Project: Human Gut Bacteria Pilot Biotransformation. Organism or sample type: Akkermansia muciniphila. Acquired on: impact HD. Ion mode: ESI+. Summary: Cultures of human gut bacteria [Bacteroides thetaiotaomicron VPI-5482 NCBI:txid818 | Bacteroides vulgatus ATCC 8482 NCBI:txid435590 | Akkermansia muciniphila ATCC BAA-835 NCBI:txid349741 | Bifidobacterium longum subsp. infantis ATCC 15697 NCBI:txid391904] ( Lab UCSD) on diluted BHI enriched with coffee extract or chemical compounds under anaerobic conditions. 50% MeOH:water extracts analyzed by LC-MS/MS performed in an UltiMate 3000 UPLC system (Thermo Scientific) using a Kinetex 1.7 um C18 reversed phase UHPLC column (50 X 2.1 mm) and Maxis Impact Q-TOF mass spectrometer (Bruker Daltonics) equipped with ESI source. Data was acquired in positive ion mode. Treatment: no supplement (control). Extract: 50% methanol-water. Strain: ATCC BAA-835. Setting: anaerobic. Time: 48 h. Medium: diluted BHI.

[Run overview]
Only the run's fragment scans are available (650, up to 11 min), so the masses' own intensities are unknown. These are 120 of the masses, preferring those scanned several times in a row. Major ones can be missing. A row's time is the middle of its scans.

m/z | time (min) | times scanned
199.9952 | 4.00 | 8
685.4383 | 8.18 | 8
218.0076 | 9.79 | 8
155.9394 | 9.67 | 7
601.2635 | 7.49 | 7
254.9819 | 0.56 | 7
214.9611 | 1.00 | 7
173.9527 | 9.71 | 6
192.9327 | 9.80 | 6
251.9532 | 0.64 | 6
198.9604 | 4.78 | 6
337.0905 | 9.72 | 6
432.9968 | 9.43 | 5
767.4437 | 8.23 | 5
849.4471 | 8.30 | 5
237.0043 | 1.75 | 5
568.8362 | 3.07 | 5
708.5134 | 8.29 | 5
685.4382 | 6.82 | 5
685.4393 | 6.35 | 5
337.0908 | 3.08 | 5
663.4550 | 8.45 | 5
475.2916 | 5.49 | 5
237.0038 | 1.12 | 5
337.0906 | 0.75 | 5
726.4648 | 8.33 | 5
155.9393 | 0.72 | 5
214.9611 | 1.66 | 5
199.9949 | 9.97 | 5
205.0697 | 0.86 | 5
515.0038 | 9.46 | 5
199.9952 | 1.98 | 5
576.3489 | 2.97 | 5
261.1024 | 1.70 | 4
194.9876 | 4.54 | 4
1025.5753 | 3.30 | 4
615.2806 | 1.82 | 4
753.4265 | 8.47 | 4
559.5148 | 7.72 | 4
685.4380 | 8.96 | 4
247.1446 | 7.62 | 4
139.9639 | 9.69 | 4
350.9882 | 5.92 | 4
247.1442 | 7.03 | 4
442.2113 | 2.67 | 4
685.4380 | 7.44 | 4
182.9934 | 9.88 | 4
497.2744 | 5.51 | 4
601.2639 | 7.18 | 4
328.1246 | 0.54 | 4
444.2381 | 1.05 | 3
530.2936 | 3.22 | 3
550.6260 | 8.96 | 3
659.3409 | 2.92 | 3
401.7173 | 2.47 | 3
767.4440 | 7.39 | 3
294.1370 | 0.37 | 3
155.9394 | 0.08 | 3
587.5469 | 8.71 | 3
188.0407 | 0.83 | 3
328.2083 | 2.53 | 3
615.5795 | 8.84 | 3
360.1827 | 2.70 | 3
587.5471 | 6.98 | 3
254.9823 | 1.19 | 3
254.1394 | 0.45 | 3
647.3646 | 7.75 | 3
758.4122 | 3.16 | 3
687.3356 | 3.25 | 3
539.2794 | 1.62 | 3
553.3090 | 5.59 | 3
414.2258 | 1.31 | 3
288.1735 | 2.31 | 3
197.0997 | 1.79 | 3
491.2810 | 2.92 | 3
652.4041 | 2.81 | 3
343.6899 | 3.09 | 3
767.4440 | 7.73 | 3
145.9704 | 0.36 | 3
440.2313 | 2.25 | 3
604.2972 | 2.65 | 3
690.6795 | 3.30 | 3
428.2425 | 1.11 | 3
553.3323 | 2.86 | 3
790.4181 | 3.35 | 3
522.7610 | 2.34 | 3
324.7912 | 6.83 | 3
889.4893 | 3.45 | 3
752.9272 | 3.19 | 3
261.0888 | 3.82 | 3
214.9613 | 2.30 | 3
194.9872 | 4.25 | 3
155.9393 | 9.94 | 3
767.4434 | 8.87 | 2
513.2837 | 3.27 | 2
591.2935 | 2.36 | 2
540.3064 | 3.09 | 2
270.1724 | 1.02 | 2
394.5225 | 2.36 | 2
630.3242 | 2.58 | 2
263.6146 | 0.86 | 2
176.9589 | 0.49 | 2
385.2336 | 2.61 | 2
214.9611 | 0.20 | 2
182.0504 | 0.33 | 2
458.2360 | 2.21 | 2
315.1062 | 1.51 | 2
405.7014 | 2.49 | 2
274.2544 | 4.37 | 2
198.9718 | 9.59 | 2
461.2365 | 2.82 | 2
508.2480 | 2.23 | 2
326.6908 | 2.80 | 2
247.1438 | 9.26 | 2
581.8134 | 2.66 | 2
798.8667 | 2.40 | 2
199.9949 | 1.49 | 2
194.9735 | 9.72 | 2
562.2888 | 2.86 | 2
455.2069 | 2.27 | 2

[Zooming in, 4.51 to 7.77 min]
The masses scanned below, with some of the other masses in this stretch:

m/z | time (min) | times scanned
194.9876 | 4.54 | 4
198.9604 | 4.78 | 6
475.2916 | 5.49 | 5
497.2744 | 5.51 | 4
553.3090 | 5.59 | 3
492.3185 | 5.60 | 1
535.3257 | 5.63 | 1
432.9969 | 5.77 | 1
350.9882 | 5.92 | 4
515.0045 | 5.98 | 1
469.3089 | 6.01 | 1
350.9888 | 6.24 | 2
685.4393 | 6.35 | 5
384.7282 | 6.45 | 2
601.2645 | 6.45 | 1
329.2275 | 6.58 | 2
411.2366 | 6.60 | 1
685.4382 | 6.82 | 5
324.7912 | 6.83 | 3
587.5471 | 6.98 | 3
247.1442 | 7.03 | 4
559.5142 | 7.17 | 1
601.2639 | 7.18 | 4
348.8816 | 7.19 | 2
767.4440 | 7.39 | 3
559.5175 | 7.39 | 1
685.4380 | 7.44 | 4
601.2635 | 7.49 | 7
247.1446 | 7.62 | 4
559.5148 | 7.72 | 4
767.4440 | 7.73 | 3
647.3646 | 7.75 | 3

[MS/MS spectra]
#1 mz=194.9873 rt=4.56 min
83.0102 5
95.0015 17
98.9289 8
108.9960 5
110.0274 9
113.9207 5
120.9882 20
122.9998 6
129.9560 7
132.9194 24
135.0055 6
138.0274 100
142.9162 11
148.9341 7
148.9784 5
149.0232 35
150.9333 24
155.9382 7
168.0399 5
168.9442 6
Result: Reads as inorganic or metal-containing ion. A better scan would help confirm this. (p = 0.78)

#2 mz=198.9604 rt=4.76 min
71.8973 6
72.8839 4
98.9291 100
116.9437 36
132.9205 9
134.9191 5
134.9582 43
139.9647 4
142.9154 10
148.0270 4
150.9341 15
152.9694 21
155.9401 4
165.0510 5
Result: Reads as inorganic or metal-containing ion. (p = 0.80)

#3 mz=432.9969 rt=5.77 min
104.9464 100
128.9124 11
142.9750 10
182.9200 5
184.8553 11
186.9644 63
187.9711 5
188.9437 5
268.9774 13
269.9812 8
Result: Reads as inorganic or metal-containing ion. (p = 0.80)

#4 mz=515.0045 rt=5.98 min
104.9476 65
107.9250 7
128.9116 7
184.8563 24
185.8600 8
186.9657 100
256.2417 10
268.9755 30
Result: Reads as inorganic or metal-containing ion. (p = 0.80)

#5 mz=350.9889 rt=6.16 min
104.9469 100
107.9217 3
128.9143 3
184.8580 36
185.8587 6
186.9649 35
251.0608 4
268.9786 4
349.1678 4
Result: Reads as inorganic or metal-containing ion. (p = 0.80)

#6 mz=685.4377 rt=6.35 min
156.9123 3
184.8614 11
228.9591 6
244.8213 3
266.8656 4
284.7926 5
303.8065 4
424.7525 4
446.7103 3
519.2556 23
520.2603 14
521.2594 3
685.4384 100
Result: Composition C42H63NaO4P+; not identified further. Another ion of the same compound would help confirm this.

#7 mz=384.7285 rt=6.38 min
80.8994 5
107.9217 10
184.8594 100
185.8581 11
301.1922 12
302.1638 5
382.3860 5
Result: Reads as inorganic or metal-containing ion. (p = 0.80)

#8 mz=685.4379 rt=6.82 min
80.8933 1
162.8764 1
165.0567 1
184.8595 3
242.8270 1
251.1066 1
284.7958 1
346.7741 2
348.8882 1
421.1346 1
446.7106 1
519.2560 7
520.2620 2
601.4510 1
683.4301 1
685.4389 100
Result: Tentative composition C42H63NaO4P+. Another ion of the same compound would help confirm this.

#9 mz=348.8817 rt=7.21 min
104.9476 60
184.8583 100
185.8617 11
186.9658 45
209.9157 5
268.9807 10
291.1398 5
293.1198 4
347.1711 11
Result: Reads as inorganic or metal-containing ion. (p = 0.80)

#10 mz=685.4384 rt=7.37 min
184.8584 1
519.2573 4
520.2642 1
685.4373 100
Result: Tentative composition C42H63NaO4P+. Another ion of the same compound would help confirm this.

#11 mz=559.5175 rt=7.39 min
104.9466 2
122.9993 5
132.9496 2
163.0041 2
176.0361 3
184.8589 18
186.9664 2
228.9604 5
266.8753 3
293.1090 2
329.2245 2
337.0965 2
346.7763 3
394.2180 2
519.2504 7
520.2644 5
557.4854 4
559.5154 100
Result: Reads as inorganic or metal-containing ion. (p = 0.80)

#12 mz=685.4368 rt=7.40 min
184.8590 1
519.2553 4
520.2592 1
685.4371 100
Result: Tentative composition C42H63NaO4P+. Another ion of the same compound would help confirm this.

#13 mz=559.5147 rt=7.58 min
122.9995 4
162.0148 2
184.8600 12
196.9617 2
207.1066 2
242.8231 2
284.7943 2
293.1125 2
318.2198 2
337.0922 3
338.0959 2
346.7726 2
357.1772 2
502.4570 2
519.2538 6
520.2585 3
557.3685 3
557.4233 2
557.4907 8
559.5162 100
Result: Reads as inorganic or metal-containing ion. A better scan would help confirm this. (p = 0.78)

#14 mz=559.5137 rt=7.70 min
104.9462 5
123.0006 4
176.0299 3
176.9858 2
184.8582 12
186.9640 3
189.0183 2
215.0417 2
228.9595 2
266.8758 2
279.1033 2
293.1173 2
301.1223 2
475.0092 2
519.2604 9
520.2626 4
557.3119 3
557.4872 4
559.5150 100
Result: Reads as inorganic or metal-containing ion. A better scan would help confirm this. (p = 0.77)

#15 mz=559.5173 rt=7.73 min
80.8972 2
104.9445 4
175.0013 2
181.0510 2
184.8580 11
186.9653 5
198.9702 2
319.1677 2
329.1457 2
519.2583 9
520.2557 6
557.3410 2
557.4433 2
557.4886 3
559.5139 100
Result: Reads as inorganic or metal-containing ion. A better scan would help confirm this. (p = 0.77)

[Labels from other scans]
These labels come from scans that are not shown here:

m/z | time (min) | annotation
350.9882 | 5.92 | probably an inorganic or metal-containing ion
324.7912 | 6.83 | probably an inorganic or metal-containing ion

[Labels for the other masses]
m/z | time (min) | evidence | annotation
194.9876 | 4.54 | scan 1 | probably an inorganic or metal-containing ion
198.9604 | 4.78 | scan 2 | probably an inorganic or metal-containing ion
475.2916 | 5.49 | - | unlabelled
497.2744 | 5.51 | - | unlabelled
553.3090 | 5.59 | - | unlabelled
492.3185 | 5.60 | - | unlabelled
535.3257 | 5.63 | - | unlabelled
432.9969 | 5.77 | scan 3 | probably an inorganic or metal-containing ion
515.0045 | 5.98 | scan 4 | probably an inorganic or metal-containing ion
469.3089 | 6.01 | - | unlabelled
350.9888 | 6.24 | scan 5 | probably an inorganic or metal-containing ion
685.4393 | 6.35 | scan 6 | probably C42H63NaO4P+
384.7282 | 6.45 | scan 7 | probably an inorganic or metal-containing ion
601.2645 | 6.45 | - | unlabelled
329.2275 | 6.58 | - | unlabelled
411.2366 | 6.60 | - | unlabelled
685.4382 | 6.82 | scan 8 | tentatively C42H63NaO4P+
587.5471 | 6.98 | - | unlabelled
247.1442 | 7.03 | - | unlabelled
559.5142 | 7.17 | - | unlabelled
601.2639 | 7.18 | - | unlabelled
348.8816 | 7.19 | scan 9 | probably an inorganic or metal-containing ion
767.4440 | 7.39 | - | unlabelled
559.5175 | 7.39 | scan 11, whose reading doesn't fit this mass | unlabelled
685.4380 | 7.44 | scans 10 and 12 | tentatively C42H63NaO4P+
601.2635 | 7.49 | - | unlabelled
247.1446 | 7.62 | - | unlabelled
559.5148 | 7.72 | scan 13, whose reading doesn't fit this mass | unlabelled
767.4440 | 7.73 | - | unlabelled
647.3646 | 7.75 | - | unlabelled